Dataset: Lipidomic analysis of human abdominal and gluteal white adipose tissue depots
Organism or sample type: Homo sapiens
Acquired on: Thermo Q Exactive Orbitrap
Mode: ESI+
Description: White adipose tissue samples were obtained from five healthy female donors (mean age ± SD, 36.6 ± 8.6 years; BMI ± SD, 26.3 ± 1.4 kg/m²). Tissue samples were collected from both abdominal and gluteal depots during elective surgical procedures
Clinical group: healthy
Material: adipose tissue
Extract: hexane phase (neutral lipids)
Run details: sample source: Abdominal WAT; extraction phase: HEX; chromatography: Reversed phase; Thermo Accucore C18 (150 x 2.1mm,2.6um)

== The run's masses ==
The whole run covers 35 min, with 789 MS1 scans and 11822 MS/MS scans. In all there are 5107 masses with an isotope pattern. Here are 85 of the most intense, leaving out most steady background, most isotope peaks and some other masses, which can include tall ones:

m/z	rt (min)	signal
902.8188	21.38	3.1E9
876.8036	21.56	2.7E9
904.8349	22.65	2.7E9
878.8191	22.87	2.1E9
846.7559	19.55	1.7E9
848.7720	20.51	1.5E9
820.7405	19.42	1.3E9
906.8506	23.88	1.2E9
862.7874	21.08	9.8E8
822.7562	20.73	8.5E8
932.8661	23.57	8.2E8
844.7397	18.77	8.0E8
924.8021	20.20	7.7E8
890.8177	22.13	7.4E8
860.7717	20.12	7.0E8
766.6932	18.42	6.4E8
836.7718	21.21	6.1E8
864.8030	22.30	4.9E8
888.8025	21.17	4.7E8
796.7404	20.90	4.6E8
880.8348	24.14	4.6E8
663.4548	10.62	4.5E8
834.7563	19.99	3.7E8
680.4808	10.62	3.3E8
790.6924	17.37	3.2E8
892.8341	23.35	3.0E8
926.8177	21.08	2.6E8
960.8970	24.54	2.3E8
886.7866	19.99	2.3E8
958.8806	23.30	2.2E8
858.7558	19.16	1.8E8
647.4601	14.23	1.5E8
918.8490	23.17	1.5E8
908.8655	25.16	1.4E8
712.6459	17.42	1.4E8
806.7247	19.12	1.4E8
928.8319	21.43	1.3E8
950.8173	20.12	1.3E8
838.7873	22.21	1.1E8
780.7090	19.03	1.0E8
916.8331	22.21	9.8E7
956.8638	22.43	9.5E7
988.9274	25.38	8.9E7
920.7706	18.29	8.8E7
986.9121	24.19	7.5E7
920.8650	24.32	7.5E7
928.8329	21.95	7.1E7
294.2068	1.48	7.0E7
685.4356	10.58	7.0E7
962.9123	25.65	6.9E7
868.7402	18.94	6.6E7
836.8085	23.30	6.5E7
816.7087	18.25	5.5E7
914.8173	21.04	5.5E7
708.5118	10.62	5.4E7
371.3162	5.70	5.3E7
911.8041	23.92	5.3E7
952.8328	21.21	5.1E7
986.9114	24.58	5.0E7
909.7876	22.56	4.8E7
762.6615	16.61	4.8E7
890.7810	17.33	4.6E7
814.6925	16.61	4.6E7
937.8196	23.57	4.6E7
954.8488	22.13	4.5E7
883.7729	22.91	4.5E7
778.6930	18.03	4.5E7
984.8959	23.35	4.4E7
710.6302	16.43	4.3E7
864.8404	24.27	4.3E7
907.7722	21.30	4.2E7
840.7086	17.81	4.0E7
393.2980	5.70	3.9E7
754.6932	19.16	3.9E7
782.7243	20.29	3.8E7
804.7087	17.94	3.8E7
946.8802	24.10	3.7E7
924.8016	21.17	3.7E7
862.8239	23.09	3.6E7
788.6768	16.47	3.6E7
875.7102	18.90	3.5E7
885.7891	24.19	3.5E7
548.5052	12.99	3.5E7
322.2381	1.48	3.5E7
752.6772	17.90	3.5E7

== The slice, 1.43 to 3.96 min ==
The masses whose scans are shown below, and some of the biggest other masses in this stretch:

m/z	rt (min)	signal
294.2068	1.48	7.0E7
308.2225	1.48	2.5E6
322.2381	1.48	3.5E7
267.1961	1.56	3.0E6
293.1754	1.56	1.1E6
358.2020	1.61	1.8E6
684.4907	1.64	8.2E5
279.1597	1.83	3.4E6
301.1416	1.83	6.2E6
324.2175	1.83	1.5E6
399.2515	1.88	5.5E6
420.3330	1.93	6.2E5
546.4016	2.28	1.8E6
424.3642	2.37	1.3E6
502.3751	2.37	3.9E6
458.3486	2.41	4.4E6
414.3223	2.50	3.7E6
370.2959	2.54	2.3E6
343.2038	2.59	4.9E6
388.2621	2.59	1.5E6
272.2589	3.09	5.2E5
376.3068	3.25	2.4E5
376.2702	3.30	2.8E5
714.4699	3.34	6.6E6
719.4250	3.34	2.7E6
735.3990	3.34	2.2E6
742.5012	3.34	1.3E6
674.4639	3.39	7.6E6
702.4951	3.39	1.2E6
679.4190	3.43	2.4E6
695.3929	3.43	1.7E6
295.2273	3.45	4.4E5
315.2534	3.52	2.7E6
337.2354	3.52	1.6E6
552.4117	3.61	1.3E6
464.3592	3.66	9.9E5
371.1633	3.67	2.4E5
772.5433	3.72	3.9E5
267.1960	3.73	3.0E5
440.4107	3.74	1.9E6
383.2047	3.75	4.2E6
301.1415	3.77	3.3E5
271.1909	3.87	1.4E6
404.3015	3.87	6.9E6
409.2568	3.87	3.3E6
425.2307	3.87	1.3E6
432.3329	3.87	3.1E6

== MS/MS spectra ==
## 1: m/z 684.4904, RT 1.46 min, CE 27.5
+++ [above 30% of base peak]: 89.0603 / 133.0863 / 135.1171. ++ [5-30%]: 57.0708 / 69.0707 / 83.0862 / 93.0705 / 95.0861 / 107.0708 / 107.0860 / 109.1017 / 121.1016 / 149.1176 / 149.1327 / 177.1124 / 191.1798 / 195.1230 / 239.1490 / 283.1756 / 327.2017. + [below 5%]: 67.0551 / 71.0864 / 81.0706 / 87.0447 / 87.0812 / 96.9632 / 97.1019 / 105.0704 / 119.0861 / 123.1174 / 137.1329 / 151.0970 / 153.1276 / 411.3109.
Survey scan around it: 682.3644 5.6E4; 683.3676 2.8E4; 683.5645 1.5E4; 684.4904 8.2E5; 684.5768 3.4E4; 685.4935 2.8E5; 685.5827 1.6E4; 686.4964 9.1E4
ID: Ion C34H70NO12+, likely [M+NH4]+ of C34H66O12; structure open. Estimated probability 0.70.
Assigned peaks:
- 57.0708 = C4H9+
- 69.0707 = C5H9+
- 83.0862 = C6H11+
- 87.0447 = C4H7O2+
- 89.0603 = C4H9O2+
- 93.0705 = C7H9+
- 95.0861 = C7H11+
- 107.0708 = C4H11O3+
- 107.0860 = C8H11+
- 109.1017 = C8H13+
- 133.0863 = C6H13O3+
- 177.1124 = C8H17O4+
- 191.1798 = C14H23+
- 195.1230 = C8H19O5+
- 283.1756 = C12H27O7+
Candidates for C34H66O12 [M+NH4]+, with the chance of each:
- CC(C)CC(C)(C#CC(C)(CC(C)C)OCCOCCOCCOCCOCCO)OCCOCCOCCOCCOCCO 0.35
- other 0.65

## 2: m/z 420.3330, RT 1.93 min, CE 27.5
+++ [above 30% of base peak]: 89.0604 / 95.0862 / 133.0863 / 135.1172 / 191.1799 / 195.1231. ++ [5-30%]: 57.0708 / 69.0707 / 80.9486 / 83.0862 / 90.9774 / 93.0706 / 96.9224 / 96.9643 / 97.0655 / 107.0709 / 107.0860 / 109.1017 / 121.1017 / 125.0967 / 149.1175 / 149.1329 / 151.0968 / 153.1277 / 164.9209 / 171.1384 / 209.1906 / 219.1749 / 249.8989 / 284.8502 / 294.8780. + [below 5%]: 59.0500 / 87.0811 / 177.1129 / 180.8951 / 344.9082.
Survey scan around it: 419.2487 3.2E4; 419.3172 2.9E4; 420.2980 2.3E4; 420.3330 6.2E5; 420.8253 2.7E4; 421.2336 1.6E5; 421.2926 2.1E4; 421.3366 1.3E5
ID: Ion C22H46NO6+, likely [M+NH4]+ of C22H42O6; structure open. A better scan would help confirm this. Estimated probability 0.85.
Assigned peaks:
- 57.0708 = C4H9+
- 59.0500 = C3H7O+
- 69.0707 = C5H9+
- 83.0862 = C6H11+
- 93.0706 = C7H9+
- 95.0862 = C7H11+
- 97.0655 = C6H9O+
- 107.0709 = C4H11O3+
- 107.0860 = C8H11+
- 109.1017 = C8H13+
- 125.0967 = C8H13O+
- 151.0968 = C6H15O4+
- 153.1277 = C10H17O+
- 171.1384 = C10H19O2+
- 191.1799 = C14H23+
- 195.1231 = C8H19O5+
- 209.1906 = C14H25O+
- 219.1749 = C15H23O+

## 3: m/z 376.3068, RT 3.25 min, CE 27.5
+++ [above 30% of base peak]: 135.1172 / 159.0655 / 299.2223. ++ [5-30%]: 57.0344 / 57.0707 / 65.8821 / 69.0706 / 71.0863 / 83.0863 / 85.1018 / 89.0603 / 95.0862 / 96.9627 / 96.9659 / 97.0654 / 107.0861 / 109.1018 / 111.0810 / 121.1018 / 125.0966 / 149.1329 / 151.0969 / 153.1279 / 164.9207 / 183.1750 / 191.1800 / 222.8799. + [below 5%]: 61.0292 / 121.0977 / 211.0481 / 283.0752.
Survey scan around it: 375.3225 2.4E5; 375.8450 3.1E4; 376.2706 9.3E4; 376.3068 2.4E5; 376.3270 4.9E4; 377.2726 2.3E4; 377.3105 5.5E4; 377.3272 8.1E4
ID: Best ion formula, uncertain: C20H42NO5+. Estimated probability 0.67.
Assigned peaks:
- 57.0344 = C3H5O+
- 57.0707 = C4H9+
- 61.0292 = C2H5O2+
- 69.0706 = C5H9+
- 71.0863 = C5H11+
- 83.0863 = C6H11+
- 85.1018 = C6H13+
- 95.0862 = C7H11+
- 97.0654 = C6H9O+
- 107.0861 = C8H11+
- 109.1018 = C8H13+
- 111.0810 = C7H11O+
- 125.0966 = C8H13O+
- 151.0969 = C6H15O4+
- 153.1279 = C10H17O+
- 159.0655 = C7H11O4+
- 183.1750 = C12H23O+
- 191.1800 = C14H23+
- 299.2223 = C17H31O4+

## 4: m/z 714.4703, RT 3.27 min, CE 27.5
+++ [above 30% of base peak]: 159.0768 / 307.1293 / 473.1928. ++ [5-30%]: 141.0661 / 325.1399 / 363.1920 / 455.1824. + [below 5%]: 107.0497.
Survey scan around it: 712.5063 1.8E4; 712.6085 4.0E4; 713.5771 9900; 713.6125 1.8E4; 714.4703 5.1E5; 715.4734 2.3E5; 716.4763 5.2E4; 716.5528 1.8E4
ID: Likely Antioxidant 697, CC(C)(C)c1cc(CCC(=O)OCCNC(=O)C(=O)NCCOC(=O)CCc2cc(C(C)(C)C)c(O)c(C(C)(C)C)c2)cc(C(C)(C)C)c1O (C40H60N2O8, [M+NH4]+). Estimated probability 0.84. Likely class: Carboxylic acids and derivatives.
Assigned peaks:
- 141.0661 = C6H9N2O2+
- 159.0768 = C6H11N2O3+
- 307.1293 = C15H19N2O5+
- 325.1399 = C15H21N2O6+
- 363.1920 = C19H27N2O5+
- 473.1928 = C24H29N2O8+
Candidates for C40H60N2O8 [M+NH4]+, with the chance of each:
- Antioxidant 697, CC(C)(C)c1cc(CCC(=O)OCCNC(=O)C(=O)NCCOC(=O)CCc2cc(C(C)(C)C)c(O)c(C(C)(C)C)c2)cc(C(C)(C)C)c1O 0.84
- other 0.16

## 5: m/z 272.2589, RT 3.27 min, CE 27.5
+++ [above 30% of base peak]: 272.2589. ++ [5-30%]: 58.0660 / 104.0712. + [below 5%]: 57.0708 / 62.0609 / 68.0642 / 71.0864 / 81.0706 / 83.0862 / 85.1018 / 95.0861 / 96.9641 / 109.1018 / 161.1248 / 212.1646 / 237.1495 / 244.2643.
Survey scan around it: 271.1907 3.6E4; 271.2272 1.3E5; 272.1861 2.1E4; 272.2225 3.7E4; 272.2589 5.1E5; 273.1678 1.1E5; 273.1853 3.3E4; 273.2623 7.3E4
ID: Tentatively 2-(Dodecyldimethylammonio)acetate, CCCCCCCCCCCC[N+](C)(C)CC(=O)[O-] or a related isomer (C16H33NO2, [M+H]+). Estimated probability 0.68. Likely class: Carboxylic acids and derivatives.
Assigned peaks:
- 57.0708 = C4H9+
- 58.0660 = C3H8N+
- 62.0609 = C2H8NO+
- 71.0864 = C5H11+
- 81.0706 = C6H9+
- 83.0862 = C6H11+
- 85.1018 = C6H13+
- 104.0712 = C4H10NO2+
- 272.2589 = C16H34NO2+ (precursor)

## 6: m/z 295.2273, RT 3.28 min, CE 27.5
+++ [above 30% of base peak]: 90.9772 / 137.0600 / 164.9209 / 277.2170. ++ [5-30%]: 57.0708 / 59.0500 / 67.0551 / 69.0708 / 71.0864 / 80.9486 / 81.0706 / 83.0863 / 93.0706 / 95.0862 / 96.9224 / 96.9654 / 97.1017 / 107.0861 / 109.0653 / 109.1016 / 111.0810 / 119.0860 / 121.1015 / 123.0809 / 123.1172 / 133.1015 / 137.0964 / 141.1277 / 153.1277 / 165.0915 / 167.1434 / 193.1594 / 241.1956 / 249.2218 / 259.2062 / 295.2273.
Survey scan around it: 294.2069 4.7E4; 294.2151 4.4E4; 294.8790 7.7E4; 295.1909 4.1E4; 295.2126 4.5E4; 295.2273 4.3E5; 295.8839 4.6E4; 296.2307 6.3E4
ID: Ion C18H31O3+, likely [M+H]+ of C18H30O3; structure open. Estimated probability 0.77.
Assigned peaks:
- 57.0708 = C4H9+
- 59.0500 = C3H7O+
- 67.0551 = C5H7+
- 69.0708 = C5H9+
- 71.0864 = C5H11+
- 81.0706 = C6H9+
- 83.0863 = C6H11+
- 93.0706 = C7H9+
- 95.0862 = C7H11+
- 97.1017 = C7H13+
- 107.0861 = C8H11+
- 109.0653 = C7H9O+
- 109.1016 = C8H13+
- 111.0810 = C7H11O+
- 119.0860 = C9H11+
- 123.0809 = C8H11O+
- 133.1015 = C10H13+
- 137.0600 = C8H9O2+
- 137.0964 = C9H13O+
- 141.1277 = C9H17O+
- 153.1277 = C10H17O+
- 165.0915 = C10H13O2+
- 167.1434 = C11H19O+
- 193.1594 = C13H21O+
- 241.1956 = C18H25+ (loss of 3 H2O)
- 249.2218 = C17H29O+ (loss of CH2O2)
- 259.2062 = C18H27O+ (loss of 2 H2O)
- 277.2170 = C18H29O2+ (loss of H2O)
- 295.2273 = C18H31O3+ (precursor)

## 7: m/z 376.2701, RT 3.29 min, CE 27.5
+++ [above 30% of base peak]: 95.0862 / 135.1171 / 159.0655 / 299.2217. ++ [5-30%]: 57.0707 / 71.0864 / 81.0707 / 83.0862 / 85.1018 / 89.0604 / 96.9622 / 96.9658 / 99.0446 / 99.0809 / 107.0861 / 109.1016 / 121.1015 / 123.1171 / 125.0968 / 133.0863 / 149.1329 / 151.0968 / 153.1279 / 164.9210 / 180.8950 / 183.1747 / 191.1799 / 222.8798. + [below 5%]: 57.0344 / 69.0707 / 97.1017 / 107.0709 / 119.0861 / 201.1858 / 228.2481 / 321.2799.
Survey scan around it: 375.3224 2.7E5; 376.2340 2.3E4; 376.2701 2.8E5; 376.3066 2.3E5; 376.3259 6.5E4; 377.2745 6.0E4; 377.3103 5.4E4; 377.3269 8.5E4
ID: Best ion formula, uncertain: C19H38NO6+. The spectrum may be mixed.
Assigned peaks:
- 57.0344 = C3H5O+
- 57.0707 = C4H9+
- 69.0707 = C5H9+
- 71.0864 = C5H11+
- 81.0707 = C6H9+
- 83.0862 = C6H11+
- 85.1018 = C6H13+
- 89.0604 = C4H9O2+
- 95.0862 = C7H11+
- 97.1017 = C7H13+
- 99.0446 = C5H7O2+
- 99.0809 = C6H11O+
- 107.0861 = C8H11+
- 109.1016 = C8H13+
- 119.0861 = C9H11+
- 125.0968 = C8H13O+
- 133.0863 = C6H13O3+
- 151.0968 = C6H15O4+
- 153.1279 = C10H17O+
- 159.0655 = C7H11O4+
- 183.1747 = C12H23O+
- 191.1799 = C14H23+
- 201.1858 = C12H25O2+

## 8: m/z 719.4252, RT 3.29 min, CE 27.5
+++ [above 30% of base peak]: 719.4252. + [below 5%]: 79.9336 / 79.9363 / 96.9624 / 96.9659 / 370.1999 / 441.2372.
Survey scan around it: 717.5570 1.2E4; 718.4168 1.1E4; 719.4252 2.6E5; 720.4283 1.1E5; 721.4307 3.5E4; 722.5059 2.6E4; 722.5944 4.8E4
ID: Appears at about the same time as scan 4, and together they fit one molecule, C40H60N2O8, as [M+NH4]+ there and [M+Na]+ here. The ion is then C40H60N2NaO8+.

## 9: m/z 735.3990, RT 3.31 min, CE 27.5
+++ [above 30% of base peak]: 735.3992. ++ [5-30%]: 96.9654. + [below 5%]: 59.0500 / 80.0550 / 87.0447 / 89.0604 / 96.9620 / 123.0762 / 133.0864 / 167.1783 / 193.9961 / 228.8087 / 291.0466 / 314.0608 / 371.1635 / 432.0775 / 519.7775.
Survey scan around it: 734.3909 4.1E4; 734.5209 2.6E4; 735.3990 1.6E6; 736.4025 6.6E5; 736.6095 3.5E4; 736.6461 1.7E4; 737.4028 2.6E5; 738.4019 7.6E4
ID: Elutes with scan 4, and the two masses fit one molecule, C40H60N2O8, as [M+NH4]+ there and [M+K]+ here. The ion is then C40H60KN2O8+.

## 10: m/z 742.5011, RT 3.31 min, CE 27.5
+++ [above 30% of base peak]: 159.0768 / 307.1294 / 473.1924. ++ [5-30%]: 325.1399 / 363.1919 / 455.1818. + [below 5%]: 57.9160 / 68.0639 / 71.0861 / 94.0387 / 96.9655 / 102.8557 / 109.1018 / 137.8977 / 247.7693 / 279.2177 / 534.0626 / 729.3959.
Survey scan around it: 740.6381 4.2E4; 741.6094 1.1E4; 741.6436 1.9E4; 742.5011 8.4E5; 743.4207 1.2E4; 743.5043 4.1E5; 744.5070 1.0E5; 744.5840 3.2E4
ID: By mass alone: 159.0768 C6H11N2O3+. Ranked ion formulas (unconfirmed): C42H68N3O8+, score 0.27.

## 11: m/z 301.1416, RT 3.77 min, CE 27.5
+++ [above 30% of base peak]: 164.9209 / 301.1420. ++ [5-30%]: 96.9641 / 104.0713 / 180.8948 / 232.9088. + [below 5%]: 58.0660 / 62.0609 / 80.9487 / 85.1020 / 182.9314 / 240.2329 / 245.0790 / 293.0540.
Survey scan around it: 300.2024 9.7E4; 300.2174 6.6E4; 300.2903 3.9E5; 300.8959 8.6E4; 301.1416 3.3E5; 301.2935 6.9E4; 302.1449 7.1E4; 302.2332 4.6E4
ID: Ion formula C16H22NaO4+; adduct and structure open. This ion alone may not settle the call. Some main peaks are unassigned, so the spectrum may be mixed.

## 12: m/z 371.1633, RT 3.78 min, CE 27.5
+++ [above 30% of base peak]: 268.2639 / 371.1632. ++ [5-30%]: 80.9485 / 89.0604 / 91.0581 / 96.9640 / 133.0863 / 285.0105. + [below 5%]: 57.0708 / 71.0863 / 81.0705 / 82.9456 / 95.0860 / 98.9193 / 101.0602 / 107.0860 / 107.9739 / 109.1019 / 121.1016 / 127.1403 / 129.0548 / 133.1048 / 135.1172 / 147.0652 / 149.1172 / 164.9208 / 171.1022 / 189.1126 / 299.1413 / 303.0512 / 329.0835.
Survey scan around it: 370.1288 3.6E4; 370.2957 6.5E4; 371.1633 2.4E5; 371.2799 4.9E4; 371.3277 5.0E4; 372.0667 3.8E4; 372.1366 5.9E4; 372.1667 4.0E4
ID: By mass alone: 171.1022 C9H15O3+, 133.0863 C6H13O3+, 109.1019 C8H13+, 101.0602 C5H9O2+, 95.0860 C7H11+, 89.0604 C4H9O2+, 81.0705 C6H9+, 71.0863 C5H11+. Often a marker: 133.0863 (polyethylene glycol unit), 89.0604 (polyethylene glycol unit); isomers are possible.

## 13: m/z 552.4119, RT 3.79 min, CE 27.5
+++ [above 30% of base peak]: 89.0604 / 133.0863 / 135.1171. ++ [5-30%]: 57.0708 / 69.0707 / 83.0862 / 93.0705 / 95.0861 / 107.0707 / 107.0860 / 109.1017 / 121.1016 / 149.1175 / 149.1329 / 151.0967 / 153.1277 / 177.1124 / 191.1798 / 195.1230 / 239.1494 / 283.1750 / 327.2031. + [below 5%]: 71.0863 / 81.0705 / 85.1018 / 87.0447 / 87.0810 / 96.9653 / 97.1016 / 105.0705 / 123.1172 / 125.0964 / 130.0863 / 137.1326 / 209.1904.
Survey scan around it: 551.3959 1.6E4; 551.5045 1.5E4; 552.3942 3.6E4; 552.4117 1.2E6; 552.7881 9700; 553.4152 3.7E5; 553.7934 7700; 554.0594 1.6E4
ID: Best ion formula, uncertain: C28H58NO9+. Estimated probability 0.64.
Assigned peaks:
- 57.0708 = C4H9+
- 69.0707 = C5H9+
- 83.0862 = C6H11+
- 89.0604 = C4H9O2+
- 93.0705 = C7H9+
- 95.0861 = C7H11+
- 107.0707 = C4H11O3+
- 107.0860 = C8H11+
- 109.1017 = C8H13+
- 133.0863 = C6H13O3+
- 151.0967 = C6H15O4+
- 153.1277 = C10H17O+
- 177.1124 = C8H17O4+
- 191.1798 = C14H23+
- 195.1230 = C8H19O5+
- 209.1904 = C14H25O+
- 239.1494 = C10H23O6+
- 327.2031 = C14H31O8+

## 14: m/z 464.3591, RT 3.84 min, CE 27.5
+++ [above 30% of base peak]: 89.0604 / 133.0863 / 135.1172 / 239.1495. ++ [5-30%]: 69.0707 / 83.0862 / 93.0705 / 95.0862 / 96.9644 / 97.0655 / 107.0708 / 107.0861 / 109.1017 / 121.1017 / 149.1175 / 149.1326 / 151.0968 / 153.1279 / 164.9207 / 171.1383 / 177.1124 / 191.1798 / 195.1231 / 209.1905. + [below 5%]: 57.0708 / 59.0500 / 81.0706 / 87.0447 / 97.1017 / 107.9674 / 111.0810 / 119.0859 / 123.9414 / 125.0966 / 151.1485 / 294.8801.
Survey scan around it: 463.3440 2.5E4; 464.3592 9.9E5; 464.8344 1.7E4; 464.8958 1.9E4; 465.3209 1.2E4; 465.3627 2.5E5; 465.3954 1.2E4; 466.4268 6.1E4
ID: Best ion formula, uncertain: C24H50NO7+. This spectrum alone may not be enough to confirm it. Estimated probability 0.81.
Assigned peaks:
- 69.0707 = C5H9+
- 83.0862 = C6H11+
- 93.0705 = C7H9+
- 95.0862 = C7H11+
- 97.0655 = C6H9O+
- 107.0708 = C4H11O3+
- 107.0861 = C8H11+
- 109.1017 = C8H13+
- 151.0968 = C6H15O4+
- 153.1279 = C10H17O+
- 171.1383 = C10H19O2+
- 191.1798 = C14H23+
- 195.1231 = C8H19O5+
- 209.1905 = C14H25O+
- 239.1495 = C10H23O6+
Candidates for C24H46O7 [M+NH4]+, with the chance of each:
- Tetraethylene glycol di(2-ethylhexanoate), CCCCC(CC)C(=O)OCCOCCOCCOCCOC(=O)C(CC)CCCC 0.48
- 2-[2-[2-(2-octanoyloxyethoxy)ethoxy]ethoxy]ethyl octanoate, CCCCCCCC(=O)OCCOCCOCCOCCOC(=O)CCCCCCC 0.03
- other 0.49

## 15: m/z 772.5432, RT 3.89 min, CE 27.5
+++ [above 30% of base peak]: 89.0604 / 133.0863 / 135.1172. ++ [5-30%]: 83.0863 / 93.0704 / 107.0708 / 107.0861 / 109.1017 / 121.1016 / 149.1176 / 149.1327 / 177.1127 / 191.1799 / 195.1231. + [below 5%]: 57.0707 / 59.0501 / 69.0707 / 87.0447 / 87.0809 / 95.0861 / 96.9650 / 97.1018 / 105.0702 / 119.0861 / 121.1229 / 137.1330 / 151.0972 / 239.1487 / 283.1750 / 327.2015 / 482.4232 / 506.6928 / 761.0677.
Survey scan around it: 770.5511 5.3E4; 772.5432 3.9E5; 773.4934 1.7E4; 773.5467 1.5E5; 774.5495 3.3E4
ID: Best ion formula, uncertain: C38H78NO14+. This spectrum alone may not be enough to confirm it. Estimated probability 0.80.
Assigned peaks:
- 57.0707 = C4H9+
- 69.0707 = C5H9+
- 83.0863 = C6H11+
- 87.0447 = C4H7O2+
- 89.0604 = C4H9O2+
- 93.0704 = C7H9+
- 95.0861 = C7H11+
- 107.0708 = C4H11O3+
- 107.0861 = C8H11+
- 109.1017 = C8H13+
- 133.0863 = C6H13O3+
- 177.1127 = C8H17O4+
- 191.1799 = C14H23+
- 195.1231 = C8H19O5+

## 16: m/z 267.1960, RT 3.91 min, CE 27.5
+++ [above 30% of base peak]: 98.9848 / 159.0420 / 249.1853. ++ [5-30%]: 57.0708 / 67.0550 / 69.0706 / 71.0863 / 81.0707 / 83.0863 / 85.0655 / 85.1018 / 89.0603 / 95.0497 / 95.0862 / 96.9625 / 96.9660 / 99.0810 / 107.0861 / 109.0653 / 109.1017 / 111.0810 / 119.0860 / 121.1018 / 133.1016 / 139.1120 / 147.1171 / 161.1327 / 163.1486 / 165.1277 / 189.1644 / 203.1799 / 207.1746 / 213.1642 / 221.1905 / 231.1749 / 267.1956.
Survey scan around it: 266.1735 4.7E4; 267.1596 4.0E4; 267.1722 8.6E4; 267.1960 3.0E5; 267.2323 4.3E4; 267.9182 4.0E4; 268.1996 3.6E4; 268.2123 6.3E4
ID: Ion formula C16H27O3+; adduct and structure open. Estimated probability 0.96.
Assigned peaks:
- 57.0708 = C4H9+
- 67.0550 = C5H7+
- 69.0706 = C5H9+
- 71.0863 = C5H11+
- 81.0707 = C6H9+
- 83.0863 = C6H11+
- 85.0655 = C5H9O+
- 85.1018 = C6H13+
- 95.0497 = C6H7O+
- 95.0862 = C7H11+
- 99.0810 = C6H11O+
- 107.0861 = C8H11+
- 109.0653 = C7H9O+
- 109.1017 = C8H13+
- 111.0810 = C7H11O+
- 119.0860 = C9H11+
- 133.1016 = C10H13+
- 139.1120 = C9H15O+
- 147.1171 = C11H15+
- 161.1327 = C12H17+
- 163.1486 = C12H19+
- 165.1277 = C11H17O+
- 189.1644 = C14H21+ (loss of C2H6O3)
- 203.1799 = C15H23+ (loss of CH2O2 + H2O)
- 207.1746 = C14H23O+ (loss of C2H4O2)
- 213.1642 = C16H21+ (loss of 3 H2O)
- 221.1905 = C15H25O+ (loss of CH2O2)
- 231.1749 = C16H23O+ (loss of 2 H2O)
- 249.1853 = C16H25O2+ (loss of H2O)
- 267.1956 = C16H27O3+ (precursor)

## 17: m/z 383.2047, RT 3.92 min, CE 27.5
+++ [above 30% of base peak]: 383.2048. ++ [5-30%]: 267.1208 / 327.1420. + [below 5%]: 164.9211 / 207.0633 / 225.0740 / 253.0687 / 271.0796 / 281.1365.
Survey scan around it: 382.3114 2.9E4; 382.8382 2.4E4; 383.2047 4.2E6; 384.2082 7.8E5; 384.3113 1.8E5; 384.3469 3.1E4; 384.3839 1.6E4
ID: Likely Tributyl citrate, CCCCOC(=O)CC(O)(CC(=O)OCCCC)C(=O)OCCCC (C18H32O7, [M+Na]+). Estimated probability 0.88. Likely class: Carboxylic acids and derivatives.
Assigned peaks:
- 207.0633 = C9H12NaO4+
- 225.0740 = C9H14NaO5+
- 267.1208 = C12H20NaO5+
- 271.0796 = C10H16NaO7+
- 281.1365 = C13H22NaO5+
- 327.1420 = C14H24NaO7+ (loss of C4H8)
- 383.2048 = C18H32NaO7+ (precursor)
Candidates for C18H32O7 [M+Na]+, with the chance of each:
- Tributyl citrate, CCCCOC(=O)CC(O)(CC(=O)OCCCC)C(=O)OCCCC 0.88
- tris(2-methylpropyl) 2-hydroxypropane-1,2,3-tricarboxylate, CC(C)COC(=O)CC(O)(CC(=O)OCC(C)C)C(=O)OCC(C)C 0.06
- other 0.06

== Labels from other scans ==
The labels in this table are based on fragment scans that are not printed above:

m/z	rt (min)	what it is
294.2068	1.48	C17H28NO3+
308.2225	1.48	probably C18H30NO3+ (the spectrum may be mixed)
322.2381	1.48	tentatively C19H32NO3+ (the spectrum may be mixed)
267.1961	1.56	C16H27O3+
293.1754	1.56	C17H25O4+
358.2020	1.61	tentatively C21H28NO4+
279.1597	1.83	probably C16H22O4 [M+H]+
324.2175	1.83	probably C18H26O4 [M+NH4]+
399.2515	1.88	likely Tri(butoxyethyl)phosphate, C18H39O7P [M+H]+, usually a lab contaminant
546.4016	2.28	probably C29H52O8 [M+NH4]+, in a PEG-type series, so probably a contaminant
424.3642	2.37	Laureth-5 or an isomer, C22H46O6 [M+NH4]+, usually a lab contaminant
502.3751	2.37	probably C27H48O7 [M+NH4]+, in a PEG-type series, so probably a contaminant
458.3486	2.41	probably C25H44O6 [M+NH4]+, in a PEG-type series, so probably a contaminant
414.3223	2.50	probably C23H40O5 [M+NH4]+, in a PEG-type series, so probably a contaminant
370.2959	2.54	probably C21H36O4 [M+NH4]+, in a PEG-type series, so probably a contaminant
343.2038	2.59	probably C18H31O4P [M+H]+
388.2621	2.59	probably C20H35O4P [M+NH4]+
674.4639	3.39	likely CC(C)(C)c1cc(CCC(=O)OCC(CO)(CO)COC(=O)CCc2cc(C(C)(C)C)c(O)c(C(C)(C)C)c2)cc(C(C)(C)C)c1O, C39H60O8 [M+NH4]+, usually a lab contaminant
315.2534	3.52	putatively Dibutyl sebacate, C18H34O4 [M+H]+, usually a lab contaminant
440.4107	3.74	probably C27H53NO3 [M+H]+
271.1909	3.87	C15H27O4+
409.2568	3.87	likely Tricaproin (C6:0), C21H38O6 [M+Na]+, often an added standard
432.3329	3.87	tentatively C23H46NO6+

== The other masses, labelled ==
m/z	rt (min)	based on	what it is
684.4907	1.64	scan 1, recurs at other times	probably C34H66O12 [M+NH4]+ (perhaps background, or a peak's tail)
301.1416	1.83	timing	probably [M+Na]+ of the molecule that gives 279.1597 (C16H22O4)
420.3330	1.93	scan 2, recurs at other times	probably C22H42O6 [M+NH4]+ (perhaps background, or a peak's tail)
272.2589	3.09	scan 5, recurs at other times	tentatively 2-(Dodecyldimethylammonio)acetate or an isomer, C16H33NO2 [M+H]+, usually a lab contaminant (perhaps background, or a peak's tail)
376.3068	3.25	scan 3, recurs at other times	tentatively C20H42NO5+ (perhaps background, or a peak's tail)
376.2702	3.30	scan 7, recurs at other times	tentatively C19H38NO6+ (the spectrum may be mixed) (perhaps background, or a peak's tail)
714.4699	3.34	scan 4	likely Antioxidant 697, C40H60N2O8 [M+NH4]+, usually a lab contaminant
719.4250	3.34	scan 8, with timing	probably [M+Na]+ of the molecule that gives 714.4699 (likely Antioxidant 697), usually a lab contaminant
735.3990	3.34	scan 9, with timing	probably [M+K]+ of the molecule that gives 714.4699 (likely Antioxidant 697), usually a lab contaminant
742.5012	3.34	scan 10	unlabelled
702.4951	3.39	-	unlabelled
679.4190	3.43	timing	probably [M+Na]+ of the molecule that gives 674.4639 (C39H60O8), usually a lab contaminant
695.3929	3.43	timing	probably [M+K]+ of the molecule that gives 674.4639 (C39H60O8), usually a lab contaminant
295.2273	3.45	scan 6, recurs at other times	probably C18H30O3 [M+H]+ (perhaps background, or a peak's tail)
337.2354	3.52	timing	probably [M+Na]+ of the molecule that gives 315.2534 (putatively Dibutyl sebacate), usually a lab contaminant
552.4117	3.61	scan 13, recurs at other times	tentatively C28H58NO9+ (perhaps background, or a peak's tail)
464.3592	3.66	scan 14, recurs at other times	tentatively C24H50NO7+ (perhaps background, or a peak's tail)
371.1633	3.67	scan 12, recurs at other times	unlabelled (perhaps background, or a peak's tail)
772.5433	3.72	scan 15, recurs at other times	tentatively C38H78NO14+ (perhaps background, or a peak's tail)
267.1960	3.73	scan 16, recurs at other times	C16H27O3+ (perhaps background, or a peak's tail)
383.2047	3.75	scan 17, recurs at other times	likely Tributyl citrate, C18H32O7 [M+Na]+, usually a lab contaminant (perhaps background, or a peak's tail)
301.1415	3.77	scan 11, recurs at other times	probably C16H22NaO4+ (the spectrum may be mixed) (perhaps background, or a peak's tail)
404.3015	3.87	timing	probably [M+NH4]+ of the molecule that gives 409.2568 (likely Tricaproin (C6:0)), often an added standard
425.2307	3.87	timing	probably [M+K]+ of the molecule that gives 409.2568 (likely Tricaproin (C6:0)), often an added standard

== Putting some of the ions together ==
- At 1.83 min, 2 masses probably come from one molecule, C16H22O4: 279.1597 [M+H]+ and 301.1416 [M+Na]+.
- At 3.34 min, 3 masses probably come from one molecule, likely Antioxidant 697 (C40H60N2O8), usually a lab contaminant: 714.4699 [M+NH4]+, 719.4250 [M+Na]+ and 735.3990 [M+K]+.
- At 3.39 min, 3 masses probably come from one molecule, likely CC(C)(C)c1cc(CCC(=O)OCC(CO)(CO)COC(=O)CCc2cc(C(C)(C)C)c(O)c(C(C)(C)C)c2)cc(C(C)(C)C)c1O (C39H60O8), usually a lab contaminant: 674.4639 [M+NH4]+, 679.4190 [M+Na]+ and 695.3929 [M+K]+.
- At 3.52 min, 2 masses probably come from one molecule, putatively Dibutyl sebacate (C18H34O4), usually a lab contaminant: 315.2534 [M+H]+ and 337.2354 [M+Na]+.
- At 3.87 min, 3 masses probably come from one molecule, likely Tricaproin (C6:0) (C21H38O6), often an added standard: 409.2568 [M+Na]+, 404.3015 [M+NH4]+ and 425.2307 [M+K]+.